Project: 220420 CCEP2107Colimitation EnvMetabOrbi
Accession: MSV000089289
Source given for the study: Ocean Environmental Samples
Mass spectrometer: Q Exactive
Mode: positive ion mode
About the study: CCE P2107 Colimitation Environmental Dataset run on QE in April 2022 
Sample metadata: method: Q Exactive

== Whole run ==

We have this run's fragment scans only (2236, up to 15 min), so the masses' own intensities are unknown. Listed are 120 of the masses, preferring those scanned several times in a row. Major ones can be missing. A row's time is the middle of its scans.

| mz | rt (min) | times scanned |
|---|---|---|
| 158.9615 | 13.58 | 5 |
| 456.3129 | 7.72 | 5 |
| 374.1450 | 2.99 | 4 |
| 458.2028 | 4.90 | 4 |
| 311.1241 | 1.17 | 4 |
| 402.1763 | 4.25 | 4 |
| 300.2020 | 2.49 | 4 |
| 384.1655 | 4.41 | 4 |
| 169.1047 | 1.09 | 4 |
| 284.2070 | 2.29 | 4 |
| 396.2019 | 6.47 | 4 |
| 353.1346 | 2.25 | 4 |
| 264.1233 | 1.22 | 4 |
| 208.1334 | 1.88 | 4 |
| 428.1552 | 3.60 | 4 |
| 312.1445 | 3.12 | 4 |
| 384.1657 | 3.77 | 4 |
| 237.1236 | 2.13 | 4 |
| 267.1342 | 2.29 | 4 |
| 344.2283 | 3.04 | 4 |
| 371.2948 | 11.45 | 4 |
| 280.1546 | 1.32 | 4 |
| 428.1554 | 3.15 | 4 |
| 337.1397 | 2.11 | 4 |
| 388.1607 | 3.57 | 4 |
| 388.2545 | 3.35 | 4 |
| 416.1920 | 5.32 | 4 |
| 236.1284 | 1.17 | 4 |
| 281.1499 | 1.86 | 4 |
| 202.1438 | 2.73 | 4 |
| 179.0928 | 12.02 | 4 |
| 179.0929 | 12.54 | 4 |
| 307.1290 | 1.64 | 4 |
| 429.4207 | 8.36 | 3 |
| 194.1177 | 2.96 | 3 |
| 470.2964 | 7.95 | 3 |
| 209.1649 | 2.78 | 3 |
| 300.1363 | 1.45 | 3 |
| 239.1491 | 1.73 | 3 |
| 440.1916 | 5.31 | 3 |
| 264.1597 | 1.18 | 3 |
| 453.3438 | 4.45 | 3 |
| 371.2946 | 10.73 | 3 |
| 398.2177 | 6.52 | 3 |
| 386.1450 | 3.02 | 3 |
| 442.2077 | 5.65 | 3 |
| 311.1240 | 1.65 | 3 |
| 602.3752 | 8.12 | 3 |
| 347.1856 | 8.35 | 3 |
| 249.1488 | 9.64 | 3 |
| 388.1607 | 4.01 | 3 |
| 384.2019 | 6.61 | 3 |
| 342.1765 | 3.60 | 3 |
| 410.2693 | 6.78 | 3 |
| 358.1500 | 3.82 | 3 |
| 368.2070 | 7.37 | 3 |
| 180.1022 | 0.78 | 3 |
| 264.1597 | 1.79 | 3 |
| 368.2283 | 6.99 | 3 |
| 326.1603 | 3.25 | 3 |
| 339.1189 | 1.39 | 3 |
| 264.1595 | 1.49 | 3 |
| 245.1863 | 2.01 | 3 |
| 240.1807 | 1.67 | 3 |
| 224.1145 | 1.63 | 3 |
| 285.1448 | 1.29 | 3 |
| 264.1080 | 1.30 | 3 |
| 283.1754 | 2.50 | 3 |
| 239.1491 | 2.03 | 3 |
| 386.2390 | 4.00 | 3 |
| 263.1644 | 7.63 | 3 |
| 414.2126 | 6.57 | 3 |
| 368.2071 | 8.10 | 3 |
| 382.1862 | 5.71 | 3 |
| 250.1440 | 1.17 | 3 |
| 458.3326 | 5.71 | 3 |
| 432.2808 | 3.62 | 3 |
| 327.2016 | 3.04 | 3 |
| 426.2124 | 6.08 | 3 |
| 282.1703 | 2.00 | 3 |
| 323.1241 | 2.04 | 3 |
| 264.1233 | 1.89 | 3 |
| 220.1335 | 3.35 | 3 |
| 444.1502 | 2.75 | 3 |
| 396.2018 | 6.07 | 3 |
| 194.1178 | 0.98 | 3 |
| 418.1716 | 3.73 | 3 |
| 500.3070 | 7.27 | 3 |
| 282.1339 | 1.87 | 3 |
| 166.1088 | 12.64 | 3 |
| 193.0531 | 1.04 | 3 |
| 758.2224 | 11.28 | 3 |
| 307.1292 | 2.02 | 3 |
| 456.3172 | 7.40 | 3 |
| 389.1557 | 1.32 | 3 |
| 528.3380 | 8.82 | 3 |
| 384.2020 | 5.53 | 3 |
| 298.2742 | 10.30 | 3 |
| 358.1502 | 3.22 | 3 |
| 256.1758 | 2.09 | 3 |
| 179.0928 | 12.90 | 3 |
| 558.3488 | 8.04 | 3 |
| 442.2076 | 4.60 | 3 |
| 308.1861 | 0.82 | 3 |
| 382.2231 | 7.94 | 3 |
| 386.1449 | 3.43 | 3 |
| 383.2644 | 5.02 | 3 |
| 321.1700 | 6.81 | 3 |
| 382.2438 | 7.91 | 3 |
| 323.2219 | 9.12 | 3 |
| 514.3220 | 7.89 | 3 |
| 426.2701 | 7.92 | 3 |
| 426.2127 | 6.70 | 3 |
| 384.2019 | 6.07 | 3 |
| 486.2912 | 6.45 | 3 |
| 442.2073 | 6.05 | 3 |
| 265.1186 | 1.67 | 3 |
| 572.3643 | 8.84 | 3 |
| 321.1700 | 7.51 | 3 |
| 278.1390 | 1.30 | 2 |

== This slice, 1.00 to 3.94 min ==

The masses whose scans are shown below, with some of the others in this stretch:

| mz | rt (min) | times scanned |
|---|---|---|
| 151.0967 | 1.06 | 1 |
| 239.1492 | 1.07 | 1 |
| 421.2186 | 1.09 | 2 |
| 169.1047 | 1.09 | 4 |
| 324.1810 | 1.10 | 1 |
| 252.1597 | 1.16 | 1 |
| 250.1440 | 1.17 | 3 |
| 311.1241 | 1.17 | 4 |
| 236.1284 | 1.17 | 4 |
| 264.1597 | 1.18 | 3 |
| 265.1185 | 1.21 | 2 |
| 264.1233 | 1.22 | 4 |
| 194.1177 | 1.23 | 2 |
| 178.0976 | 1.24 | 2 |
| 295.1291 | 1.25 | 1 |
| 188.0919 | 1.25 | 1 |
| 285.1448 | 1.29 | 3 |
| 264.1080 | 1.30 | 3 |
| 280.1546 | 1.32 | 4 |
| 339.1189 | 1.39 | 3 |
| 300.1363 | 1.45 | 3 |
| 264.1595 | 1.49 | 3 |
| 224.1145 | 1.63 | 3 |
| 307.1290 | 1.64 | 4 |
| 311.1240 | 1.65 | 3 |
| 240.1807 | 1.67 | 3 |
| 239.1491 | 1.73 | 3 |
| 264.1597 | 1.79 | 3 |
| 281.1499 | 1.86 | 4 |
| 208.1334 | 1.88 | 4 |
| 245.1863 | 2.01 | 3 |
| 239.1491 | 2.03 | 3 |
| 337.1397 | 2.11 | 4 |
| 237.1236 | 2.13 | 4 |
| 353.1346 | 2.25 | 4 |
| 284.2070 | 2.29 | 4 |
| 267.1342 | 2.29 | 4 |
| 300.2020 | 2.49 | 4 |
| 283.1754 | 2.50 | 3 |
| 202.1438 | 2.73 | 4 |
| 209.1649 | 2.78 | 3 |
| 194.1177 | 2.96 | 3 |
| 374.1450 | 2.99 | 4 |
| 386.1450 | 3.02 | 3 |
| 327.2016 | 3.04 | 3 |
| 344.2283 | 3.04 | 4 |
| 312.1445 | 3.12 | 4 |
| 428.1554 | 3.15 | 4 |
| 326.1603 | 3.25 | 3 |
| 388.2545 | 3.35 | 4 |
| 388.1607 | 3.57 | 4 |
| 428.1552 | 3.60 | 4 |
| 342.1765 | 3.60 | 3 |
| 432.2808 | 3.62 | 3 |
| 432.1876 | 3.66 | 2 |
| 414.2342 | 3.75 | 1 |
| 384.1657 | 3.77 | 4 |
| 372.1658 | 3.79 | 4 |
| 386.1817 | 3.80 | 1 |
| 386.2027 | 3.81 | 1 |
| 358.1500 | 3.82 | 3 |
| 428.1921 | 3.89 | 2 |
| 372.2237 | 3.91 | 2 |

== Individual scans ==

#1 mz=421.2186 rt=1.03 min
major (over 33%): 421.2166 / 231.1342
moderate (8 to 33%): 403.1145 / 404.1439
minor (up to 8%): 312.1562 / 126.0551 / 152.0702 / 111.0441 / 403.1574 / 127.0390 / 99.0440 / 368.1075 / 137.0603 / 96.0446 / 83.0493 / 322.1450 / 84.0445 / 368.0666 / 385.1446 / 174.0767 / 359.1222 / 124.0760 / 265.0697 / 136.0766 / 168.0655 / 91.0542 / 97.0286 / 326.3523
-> By mass alone: 174.0767 C7H12NO4+, 168.0655 C8H10NO3+, 137.0603 C8H9O2+, 127.0390 C6H7O3+, 126.0551 C6H8NO2+, 124.0760 C7H10NO+, 111.0441 C6H7O2+, 99.0440 C5H7O2+, 97.0286 C5H5O2+, 96.0446 C5H6NO+, 91.0542 C7H7+, 84.0445 C4H6NO+, 83.0493 C5H7O+. Formula candidates: C18H33N2O9+ 0.14.

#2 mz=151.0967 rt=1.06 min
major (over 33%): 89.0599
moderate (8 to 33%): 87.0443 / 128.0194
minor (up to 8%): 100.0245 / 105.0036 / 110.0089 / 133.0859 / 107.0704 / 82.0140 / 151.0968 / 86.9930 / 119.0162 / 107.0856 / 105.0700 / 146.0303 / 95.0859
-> [M+H]+ of C6H14O4, probably Triethylene glycol, OCCOCCOCCO. Likely class: Organooxygen compounds.
Possible structures for C6H14O4 [M+H]+ (probability): Triethylene glycol, OCCOCCOCCO 79%; not listed 21%
Peak formulas, by exact mass: 151.0968 C6H15O4+ (precursor); 89.0599 C4H9O2+; 87.0443 C4H7O2+

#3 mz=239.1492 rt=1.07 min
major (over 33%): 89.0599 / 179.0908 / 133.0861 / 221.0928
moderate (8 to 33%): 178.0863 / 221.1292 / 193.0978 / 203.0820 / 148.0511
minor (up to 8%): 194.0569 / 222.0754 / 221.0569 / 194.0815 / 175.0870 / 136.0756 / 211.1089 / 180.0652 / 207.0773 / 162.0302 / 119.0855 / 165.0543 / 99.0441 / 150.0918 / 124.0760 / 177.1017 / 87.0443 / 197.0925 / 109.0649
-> By mass alone: 133.0861 C6H13O3+, 89.0599 C4H9O2+. Often a marker: 133.0861 (polyethylene glycol unit), 89.0599 (polyethylene glycol unit); isomers are possible.

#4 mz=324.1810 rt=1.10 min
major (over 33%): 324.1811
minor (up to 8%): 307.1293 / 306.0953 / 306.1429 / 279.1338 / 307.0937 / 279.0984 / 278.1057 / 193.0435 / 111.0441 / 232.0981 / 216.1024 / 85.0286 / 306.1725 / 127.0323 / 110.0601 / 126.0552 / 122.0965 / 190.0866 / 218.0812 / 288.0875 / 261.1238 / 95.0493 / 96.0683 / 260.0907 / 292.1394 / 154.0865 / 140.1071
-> Best ion formula, uncertain: C17H26NO5+. This ion alone may not settle the call.

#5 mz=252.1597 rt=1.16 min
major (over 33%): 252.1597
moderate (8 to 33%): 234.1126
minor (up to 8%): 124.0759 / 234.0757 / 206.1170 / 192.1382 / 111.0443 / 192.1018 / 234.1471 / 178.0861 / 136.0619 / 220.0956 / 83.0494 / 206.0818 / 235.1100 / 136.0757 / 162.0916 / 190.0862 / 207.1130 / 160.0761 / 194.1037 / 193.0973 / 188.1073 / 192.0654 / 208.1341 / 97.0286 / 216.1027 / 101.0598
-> Best ion formula, uncertain: C14H22NO3+.
Peak formulas, by exact mass: 252.1597 C14H22NO3+ (precursor); 208.1341 C12H18NO2+; 206.1170 C12H16NO2+; 192.1382 C12H18NO+; 192.1018 C11H14NO2+; 190.0862 C11H12NO2+; 188.1073 C12H14NO+; 178.0861 C10H12NO2+; 162.0916 C10H12NO+; 136.0757 C8H10NO+; 124.0759 C7H10NO+; 111.0443 C6H7O2+; 101.0598 C5H9O2+; 97.0286 C5H5O2+; 83.0494 C5H7O+

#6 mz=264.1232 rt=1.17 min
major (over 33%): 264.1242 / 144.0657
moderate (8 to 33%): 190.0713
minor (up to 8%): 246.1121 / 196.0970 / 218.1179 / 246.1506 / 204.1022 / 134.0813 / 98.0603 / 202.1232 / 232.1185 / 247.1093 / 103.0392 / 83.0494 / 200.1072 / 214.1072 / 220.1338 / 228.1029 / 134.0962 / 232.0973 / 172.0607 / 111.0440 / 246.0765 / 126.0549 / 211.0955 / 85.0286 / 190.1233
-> Likely formula C14H17NO4 ([M+H]+, ion C14H18NO4+).
Possible structures for C14H17NO4 [M+H]+ (probability): 2-morpholin-4-yl-4-oxo-4-phenylbutanoic acid, O=C(CC(C(=O)O)N1CCOCC1)c1ccccc1 31%; not listed 69%
Peak formulas, by exact mass: 264.1242 C14H18NO4+ (precursor); 246.1121 C14H16NO3+; 218.1179 C13H16NO2+; 196.0970 C10H14NO3+; 144.0657 C6H10NO3+

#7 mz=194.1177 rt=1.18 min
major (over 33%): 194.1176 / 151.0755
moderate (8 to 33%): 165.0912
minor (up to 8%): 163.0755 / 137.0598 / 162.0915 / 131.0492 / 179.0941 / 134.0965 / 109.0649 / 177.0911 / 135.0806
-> Ion formula C11H16NO2+; adduct and structure open. Likely class: Tetrahydroisoquinolines.
Peak formulas, by exact mass: 194.1176 C11H16NO2+ (precursor); 165.0912 C10H13O2+; 163.0755 C10H11O2+; 162.0915 C10H12NO+; 151.0755 C9H11O2+; 137.0598 C8H9O2+; 134.0965 C9H12N+; 131.0492 C9H7O+

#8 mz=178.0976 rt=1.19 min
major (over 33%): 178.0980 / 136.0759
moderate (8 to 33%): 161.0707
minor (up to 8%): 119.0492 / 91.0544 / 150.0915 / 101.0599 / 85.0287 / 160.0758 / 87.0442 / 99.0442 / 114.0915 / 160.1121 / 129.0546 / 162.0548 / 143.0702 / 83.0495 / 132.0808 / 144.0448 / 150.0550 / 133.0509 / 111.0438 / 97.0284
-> Ion formula C9H12N3O+; adduct and structure open.
Peak formulas, by exact mass: 178.0980 C9H12N3O+ (precursor); 161.0707 C9H9N2O+; 136.0759 C8H10NO+; 119.0492 C8H7O+; 91.0544 C7H7+

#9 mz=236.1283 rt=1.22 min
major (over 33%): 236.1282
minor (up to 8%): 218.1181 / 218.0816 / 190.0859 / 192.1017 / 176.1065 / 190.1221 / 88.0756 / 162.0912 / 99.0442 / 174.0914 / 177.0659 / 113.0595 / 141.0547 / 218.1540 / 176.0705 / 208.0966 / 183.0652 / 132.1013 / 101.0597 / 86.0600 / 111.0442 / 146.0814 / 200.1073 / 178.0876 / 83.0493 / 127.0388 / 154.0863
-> Ion formula C13H18NO3+; adduct and structure open.
Peak formulas, by exact mass: 236.1282 C13H18NO3+ (precursor); 218.1181 C13H16NO2+; 208.0966 C11H14NO3+; 200.1073 C13H14NO+; 192.1017 C11H14NO2+; 190.1221 C12H16NO+; 190.0859 C11H12NO2+; 176.1065 C11H14NO+; 176.0705 C10H10NO2+; 174.0914 C11H12NO+; 162.0912 C10H12NO+; 154.0863 C8H12NO2+; 146.0814 C6H12NO3+; 141.0547 C7H9O3+; 132.1013 C6H14NO2+; 127.0388 C6H7O3+; 113.0595 C6H9O2+; 111.0442 C6H7O2+; 101.0597 C5H9O2+; 99.0442 C5H7O2+; 88.0756 C4H10NO+; 86.0600 C4H8NO+; 83.0493 C5H7O+

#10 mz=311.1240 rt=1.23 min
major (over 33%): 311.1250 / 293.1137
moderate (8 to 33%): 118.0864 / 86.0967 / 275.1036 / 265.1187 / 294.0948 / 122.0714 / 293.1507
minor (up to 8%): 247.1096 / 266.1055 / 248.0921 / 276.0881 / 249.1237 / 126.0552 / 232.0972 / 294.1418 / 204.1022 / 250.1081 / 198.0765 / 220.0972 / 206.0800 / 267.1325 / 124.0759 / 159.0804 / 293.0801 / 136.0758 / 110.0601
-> Likely formula C14H18N2O6 ([M+H]+, ion C14H19N2O6+).
Possible structures for C14H18N2O6 [M+H]+ (probability): O=C(O)CCCCN=CC=C1C=C(C(=O)O)NC(C(=O)O)C1 42%; Valine-betaxanthin, CC(C)C(N=CC=C1C=C(C(=O)O)NC(C(=O)O)C1)C(=O)O 8%; not listed 50%
Peak formulas, by exact mass: 311.1250 C14H19N2O6+ (precursor); 293.1137 C14H17N2O5+; 275.1036 C14H15N2O4+; 265.1187 C13H17N2O4+; 250.1081 C13H16NO4+; 249.1237 C13H17N2O3+; 248.0921 C13H14NO4+; 232.0972 C13H14NO3+; 220.0972 C12H14NO3+; 204.1022 C12H14NO2+; 198.0765 C9H12NO4+; 159.0804 C11H11O+; 136.0758 C8H10NO+; 126.0552 C6H8NO2+; 118.0864 C5H12NO2+; 110.0601 C6H8NO+; 86.0967 C5H12N+

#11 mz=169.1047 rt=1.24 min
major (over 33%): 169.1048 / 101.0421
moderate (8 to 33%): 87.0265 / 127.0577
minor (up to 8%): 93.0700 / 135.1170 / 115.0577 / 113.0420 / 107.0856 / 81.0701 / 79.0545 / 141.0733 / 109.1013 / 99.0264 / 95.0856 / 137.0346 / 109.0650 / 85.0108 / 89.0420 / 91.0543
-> Ion formula C10H17S+; adduct and structure open.
Peak formulas, by exact mass: 169.1048 C10H17S+ (precursor); 135.1170 C10H15+; 127.0577 C7H11S+; 115.0577 C6H11S+; 113.0420 C6H9S+; 107.0856 C8H11+; 101.0421 C5H9S+; 93.0700 C7H9+; 87.0265 C4H7S+; 81.0701 C6H9+; 79.0545 C6H7+

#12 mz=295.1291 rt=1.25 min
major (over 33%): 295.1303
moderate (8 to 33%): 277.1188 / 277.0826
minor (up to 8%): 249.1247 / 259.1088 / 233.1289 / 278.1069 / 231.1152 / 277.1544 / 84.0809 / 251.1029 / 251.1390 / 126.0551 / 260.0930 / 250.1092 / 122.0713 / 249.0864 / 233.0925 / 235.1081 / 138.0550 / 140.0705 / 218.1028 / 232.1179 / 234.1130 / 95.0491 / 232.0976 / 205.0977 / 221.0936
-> Ion formula C14H19N2O5+; adduct and structure open.
Peak formulas, by exact mass: 295.1303 C14H19N2O5+ (precursor); 277.1188 C14H17N2O4+; 260.0930 C14H14NO4+; 259.1088 C14H15N2O3+; 251.1390 C13H19N2O3+; 251.1029 C12H15N2O4+; 249.0864 C12H13N2O4+; 235.1081 C12H15N2O3+; 234.1130 C13H16NO3+; 233.1289 C13H17N2O2+; 233.0925 C12H13N2O3+; 232.0976 C13H14NO3+; 218.1028 C9H16NO5+; 205.0977 C11H13N2O2+; 140.0705 C7H10NO2+; 138.0550 C7H8NO2+; 126.0551 C6H8NO2+; 95.0491 C6H7O+; 84.0809 C5H10N+

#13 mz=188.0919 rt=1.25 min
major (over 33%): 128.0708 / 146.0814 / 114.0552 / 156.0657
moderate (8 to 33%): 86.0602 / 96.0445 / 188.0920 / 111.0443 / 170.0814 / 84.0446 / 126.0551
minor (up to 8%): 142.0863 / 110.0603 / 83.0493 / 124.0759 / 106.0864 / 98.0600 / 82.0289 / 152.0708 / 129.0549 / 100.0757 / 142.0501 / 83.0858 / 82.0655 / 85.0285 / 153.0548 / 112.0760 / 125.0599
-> Ion formula C8H14NO4+; adduct and structure open. Likely class: Organooxygen compounds.
Peak formulas, by exact mass: 188.0920 C8H14NO4+ (precursor); 170.0814 C8H12NO3+; 156.0657 C7H10NO3+; 152.0708 C8H10NO2+; 146.0814 C6H12NO3+; 142.0863 C7H12NO2+; 128.0708 C6H10NO2+; 126.0551 C6H8NO2+; 124.0759 C7H10NO+; 114.0552 C5H8NO2+; 111.0443 C6H7O2+; 110.0603 C6H8NO+; 106.0864 C4H12NO2+; 98.0600 C5H8NO+; 96.0445 C5H6NO+; 86.0602 C4H8NO+; 84.0446 C4H6NO+; 83.0493 C5H7O+; 82.0289 C4H4NO+

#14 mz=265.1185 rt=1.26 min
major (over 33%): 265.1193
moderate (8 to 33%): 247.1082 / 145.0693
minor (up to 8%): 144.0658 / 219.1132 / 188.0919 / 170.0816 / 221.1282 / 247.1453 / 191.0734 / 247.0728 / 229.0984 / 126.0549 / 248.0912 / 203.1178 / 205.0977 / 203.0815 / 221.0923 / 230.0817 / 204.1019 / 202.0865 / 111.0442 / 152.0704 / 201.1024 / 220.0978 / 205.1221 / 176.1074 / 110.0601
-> Ion formula C13H17N2O4+; adduct and structure open.
Peak formulas, by exact mass: 265.1193 C13H17N2O4+ (precursor); 248.0912 C13H14NO4+; 247.1082 C13H15N2O3+; 230.0817 C13H12NO3+; 229.0984 C13H13N2O2+; 221.1282 C12H17N2O2+; 221.0923 C11H13N2O3+; 220.0978 C12H14NO3+; 219.1132 C12H15N2O2+; 205.0977 C11H13N2O2+; 204.1019 C12H14NO2+; 203.1178 C12H15N2O+; 203.0815 C11H11N2O2+; 202.0865 C12H12NO2+; 201.1024 C12H13N2O+; 188.0919 C8H14NO4+; 176.1074 C11H14NO+; 170.0816 C8H12NO3+; 152.0704 C8H10NO2+; 144.0658 C6H10NO3+; 126.0549 C6H8NO2+; 111.0442 C6H7O2+

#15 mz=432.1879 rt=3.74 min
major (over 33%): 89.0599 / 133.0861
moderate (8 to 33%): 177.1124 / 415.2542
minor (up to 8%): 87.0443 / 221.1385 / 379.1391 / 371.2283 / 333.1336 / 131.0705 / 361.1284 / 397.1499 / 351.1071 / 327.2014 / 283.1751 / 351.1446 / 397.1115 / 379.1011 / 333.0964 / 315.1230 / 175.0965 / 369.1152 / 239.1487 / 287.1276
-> Best ion formula, uncertain: C19H30NO10+.
Peak formulas, by exact mass: 177.1124 C8H17O4+; 133.0861 C6H13O3+; 89.0599 C4H9O2+; 87.0443 C4H7O2+

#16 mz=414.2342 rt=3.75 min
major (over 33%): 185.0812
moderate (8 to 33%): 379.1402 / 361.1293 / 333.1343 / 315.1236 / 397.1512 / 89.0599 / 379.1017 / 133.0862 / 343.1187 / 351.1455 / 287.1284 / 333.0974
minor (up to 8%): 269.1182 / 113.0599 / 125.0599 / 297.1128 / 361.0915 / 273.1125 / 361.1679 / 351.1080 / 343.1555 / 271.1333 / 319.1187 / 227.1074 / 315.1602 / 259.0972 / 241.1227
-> By mass alone: 133.0862 C6H13O3+, 125.0599 C7H9O2+, 113.0599 C6H9O2+, 89.0599 C4H9O2+.

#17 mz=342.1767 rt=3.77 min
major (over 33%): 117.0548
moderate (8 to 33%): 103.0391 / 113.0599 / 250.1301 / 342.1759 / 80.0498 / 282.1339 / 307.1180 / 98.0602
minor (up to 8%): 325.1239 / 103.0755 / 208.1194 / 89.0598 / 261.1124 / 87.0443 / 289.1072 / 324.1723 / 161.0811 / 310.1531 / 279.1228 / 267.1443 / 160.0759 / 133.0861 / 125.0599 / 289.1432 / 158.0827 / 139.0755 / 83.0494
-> Best ion formula, uncertain: C13H28NO9+.
Possible structures for C13H24O9 [M+NH4]+ (probability): COC(=O)COCCOCCOCCOCCOCC(=O)O 27%; not listed 73%
Peak formulas, by exact mass: 342.1759 C13H28NO9+ (precursor); 161.0811 C7H13O4+; 117.0548 C5H9O3+; 113.0599 C6H9O2+; 103.0755 C5H11O2+; 103.0391 C4H7O3+; 89.0598 C4H9O2+; 87.0443 C4H7O2+

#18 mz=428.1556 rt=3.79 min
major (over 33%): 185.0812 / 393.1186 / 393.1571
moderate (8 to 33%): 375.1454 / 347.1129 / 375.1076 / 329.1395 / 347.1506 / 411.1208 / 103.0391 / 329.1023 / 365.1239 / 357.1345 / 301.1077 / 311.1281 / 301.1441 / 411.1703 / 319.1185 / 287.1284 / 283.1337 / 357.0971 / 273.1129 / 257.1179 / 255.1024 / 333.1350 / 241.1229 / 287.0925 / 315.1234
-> Likely formula C19H22O10 ([M+NH4]+, ion C19H26NO10+).
Peak formulas, by exact mass: 393.1186 C19H21O9+; 375.1076 C19H19O8+; 365.1239 C18H21O8+; 357.0971 C19H17O7+; 347.1129 C18H19O7+; 329.1023 C18H17O6+; 319.1185 C17H19O6+; 315.1234 C18H19O5+; 301.1441 C18H21O4+; 301.1077 C17H17O5+; 287.1284 C17H19O4+; 287.0925 C16H15O5+; 283.1337 C18H19O3+; 273.1129 C16H17O4+; 257.1179 C16H17O3+; 255.1024 C16H15O3+; 241.1229 C16H17O2+; 185.0812 C9H13O4+; 103.0391 C4H7O3+

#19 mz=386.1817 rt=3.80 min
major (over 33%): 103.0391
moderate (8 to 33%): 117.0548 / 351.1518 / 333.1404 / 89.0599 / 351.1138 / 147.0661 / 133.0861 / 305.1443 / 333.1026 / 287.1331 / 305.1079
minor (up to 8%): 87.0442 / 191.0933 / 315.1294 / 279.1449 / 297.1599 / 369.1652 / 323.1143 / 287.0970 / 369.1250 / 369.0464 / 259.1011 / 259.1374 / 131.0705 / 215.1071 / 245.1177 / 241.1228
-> Likely formula C18H24O8 ([M+NH4]+, ion C18H28NO8+). A better scan would help confirm this.
Peak formulas, by exact mass: 279.1449 C12H23O7+; 245.1177 C15H17O3+; 241.1228 C16H17O2+; 147.0661 C6H11O4+; 133.0861 C6H13O3+; 131.0705 C6H11O3+; 117.0548 C5H9O3+; 103.0391 C4H7O3+; 89.0599 C4H9O2+; 87.0442 C4H7O2+

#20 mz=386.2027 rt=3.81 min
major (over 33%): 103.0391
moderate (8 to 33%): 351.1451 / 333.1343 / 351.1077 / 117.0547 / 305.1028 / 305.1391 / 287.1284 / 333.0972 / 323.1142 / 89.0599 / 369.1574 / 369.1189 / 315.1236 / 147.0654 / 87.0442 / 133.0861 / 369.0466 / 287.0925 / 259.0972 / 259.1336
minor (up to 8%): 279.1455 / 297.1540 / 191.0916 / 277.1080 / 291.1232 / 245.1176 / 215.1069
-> [M+NH4]+ of C15H28O10; a weak lead is COC(=O)COCCOCCOCCOCCOCCOCC(=O)O or something close to it. Much of the strong signal is not assigned to this ion.

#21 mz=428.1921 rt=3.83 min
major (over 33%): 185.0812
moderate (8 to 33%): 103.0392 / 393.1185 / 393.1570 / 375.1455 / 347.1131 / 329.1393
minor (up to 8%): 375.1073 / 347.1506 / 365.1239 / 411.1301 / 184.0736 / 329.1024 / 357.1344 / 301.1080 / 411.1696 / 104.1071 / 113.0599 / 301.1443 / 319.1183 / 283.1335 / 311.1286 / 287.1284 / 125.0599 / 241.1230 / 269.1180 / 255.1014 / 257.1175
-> Likely formula C20H26O9 ([M+NH4]+, ion C20H30NO9+).
Peak formulas, by exact mass: 365.1239 C18H21O8+; 357.1344 C20H21O6+; 347.1131 C18H19O7+; 329.1393 C19H21O5+; 329.1024 C18H17O6+; 301.1443 C18H21O4+; 301.1080 C17H17O5+; 185.0812 C9H13O4+; 113.0599 C6H9O2+; 103.0392 C4H7O3+

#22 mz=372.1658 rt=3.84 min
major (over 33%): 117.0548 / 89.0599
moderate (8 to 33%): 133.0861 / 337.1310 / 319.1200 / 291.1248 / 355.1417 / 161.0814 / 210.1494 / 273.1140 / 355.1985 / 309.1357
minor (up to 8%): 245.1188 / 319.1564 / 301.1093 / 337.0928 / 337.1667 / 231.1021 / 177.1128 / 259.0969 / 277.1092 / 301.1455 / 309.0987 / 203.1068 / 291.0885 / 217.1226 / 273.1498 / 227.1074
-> Likely formula C17H22O8 ([M+NH4]+, ion C17H26NO8+). A better scan would help confirm this.
Peak formulas, by exact mass: 259.0969 C15H15O4+; 231.1021 C14H15O3+; 210.1494 C12H20NO2+; 203.1068 C13H15O2+; 177.1128 C8H17O4+; 161.0814 C7H13O4+; 133.0861 C6H13O3+; 117.0548 C5H9O3+; 89.0599 C4H9O2+

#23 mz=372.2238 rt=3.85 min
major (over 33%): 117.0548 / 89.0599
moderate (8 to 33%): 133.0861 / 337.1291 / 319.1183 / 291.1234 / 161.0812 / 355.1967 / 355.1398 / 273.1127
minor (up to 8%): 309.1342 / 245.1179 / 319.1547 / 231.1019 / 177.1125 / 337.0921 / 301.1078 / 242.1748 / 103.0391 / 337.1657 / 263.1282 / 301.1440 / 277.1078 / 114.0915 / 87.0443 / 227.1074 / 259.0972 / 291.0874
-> [M+NH4]+ of C15H30O9; a weak lead is COC(=O)COCCOCCOCCOCCOCCOCCO or something close to it.
Possible structures for C15H30O9 [M+NH4]+ (probability): COC(=O)COCCOCCOCCOCCOCCOCCO 17%; O=C(O)CCOCCOCCOCCOCCOCCOCCO 4%; not listed 79%
Peak formulas, by exact mass: 355.1967 C15H31O9+; 242.1748 C13H24NO3+; 177.1125 C8H17O4+; 161.0812 C7H13O4+; 133.0861 C6H13O3+; 117.0548 C5H9O3+; 103.0391 C4H7O3+; 89.0599 C4H9O2+

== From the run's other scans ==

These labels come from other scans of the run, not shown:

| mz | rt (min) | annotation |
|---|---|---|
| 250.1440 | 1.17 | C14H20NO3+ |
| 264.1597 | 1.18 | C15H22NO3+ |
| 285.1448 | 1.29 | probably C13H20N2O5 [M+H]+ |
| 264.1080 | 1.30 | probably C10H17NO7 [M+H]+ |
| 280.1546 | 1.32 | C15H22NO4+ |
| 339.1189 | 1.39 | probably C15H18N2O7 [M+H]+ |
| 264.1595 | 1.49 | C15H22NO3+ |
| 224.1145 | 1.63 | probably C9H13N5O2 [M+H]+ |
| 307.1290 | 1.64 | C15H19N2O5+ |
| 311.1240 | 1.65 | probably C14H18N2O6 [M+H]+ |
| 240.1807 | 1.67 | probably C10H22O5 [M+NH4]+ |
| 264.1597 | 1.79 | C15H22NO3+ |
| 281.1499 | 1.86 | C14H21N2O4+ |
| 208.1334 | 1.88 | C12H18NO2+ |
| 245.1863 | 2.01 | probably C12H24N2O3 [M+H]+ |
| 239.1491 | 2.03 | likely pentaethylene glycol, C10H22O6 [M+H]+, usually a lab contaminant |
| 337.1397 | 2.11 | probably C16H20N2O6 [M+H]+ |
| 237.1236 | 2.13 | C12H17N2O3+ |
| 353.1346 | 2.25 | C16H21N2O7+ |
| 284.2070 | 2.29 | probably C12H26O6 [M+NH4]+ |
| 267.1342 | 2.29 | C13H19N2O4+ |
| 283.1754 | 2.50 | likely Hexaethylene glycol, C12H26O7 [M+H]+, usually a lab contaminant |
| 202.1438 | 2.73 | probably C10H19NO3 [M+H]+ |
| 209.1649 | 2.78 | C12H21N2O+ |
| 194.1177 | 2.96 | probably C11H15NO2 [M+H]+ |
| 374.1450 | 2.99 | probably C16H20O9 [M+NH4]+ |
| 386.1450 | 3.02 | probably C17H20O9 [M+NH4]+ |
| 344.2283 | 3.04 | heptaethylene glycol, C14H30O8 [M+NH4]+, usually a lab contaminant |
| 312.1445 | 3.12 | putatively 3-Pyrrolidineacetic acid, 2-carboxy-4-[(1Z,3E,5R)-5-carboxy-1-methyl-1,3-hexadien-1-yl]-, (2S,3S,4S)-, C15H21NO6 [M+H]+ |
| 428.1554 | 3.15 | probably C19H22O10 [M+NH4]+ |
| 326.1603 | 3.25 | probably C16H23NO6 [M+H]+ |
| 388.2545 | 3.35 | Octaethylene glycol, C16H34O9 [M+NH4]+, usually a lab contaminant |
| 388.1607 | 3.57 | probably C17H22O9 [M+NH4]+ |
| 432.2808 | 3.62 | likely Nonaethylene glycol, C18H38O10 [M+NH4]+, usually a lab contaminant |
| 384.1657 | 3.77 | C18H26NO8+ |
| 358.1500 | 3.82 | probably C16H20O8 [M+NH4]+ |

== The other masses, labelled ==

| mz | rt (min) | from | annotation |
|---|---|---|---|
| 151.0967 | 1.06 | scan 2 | likely Triethylene glycol, C6H14O4 [M+H]+, usually a lab contaminant |
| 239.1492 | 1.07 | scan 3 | no label |
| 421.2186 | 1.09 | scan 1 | no label |
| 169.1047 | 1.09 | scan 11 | C10H17S+ |
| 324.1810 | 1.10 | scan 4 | tentatively C17H26NO5+ |
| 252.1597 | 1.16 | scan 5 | tentatively C14H22NO3+ |
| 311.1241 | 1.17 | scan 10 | probably C14H18N2O6 [M+H]+ |
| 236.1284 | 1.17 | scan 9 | C13H18NO3+ |
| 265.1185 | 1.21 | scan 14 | C13H17N2O4+ |
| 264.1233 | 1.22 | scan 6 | probably C14H17NO4 [M+H]+ |
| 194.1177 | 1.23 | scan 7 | C11H16NO2+ |
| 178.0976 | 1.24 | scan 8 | C9H12N3O+ |
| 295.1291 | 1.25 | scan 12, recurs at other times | C14H19N2O5+ (perhaps background, or a peak's tail) |
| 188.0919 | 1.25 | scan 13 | C8H14NO4+ |
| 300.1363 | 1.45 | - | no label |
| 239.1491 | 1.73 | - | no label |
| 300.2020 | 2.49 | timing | probably [M+NH4]+ of the molecule that gives 283.1754 (likely Hexaethylene glycol), usually a lab contaminant |
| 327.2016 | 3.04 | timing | probably [M+H]+ of the molecule that gives 344.2283 (heptaethylene glycol), usually a lab contaminant |
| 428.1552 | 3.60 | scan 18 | probably C19H22O10 [M+NH4]+ |
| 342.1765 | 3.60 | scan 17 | tentatively C13H28NO9+ |
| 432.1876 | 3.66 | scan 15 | tentatively C19H30NO10+ |
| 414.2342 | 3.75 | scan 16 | no label |
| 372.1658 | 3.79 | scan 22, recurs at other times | probably C17H22O8 [M+NH4]+ (perhaps background, or a peak's tail) |
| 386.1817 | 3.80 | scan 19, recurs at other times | probably C18H24O8 [M+NH4]+ (perhaps background, or a peak's tail) |
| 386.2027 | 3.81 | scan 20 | tentatively COC(=O)COCCOCCOCCOCCOCCOCC(=O)O or an isomer, C15H28O10 [M+NH4]+ (the spectrum may be mixed), usually a lab contaminant |
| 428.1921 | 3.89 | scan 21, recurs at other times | probably C20H26O9 [M+NH4]+ (perhaps background, or a peak's tail) |
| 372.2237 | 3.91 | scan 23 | tentatively COC(=O)COCCOCCOCCOCCOCCOCCO or an isomer, C15H30O9 [M+NH4]+, usually a lab contaminant |

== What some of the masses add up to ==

- At 2.50 min, 2 masses probably come from one molecule, likely Hexaethylene glycol (C12H26O7), usually a lab contaminant: 283.1754 [M+H]+ and 300.2020 [M+NH4]+.
- At 3.04 min, 2 masses probably come from one molecule, heptaethylene glycol (C14H30O8), usually a lab contaminant: 344.2283 [M+NH4]+ and 327.2016 [M+H]+.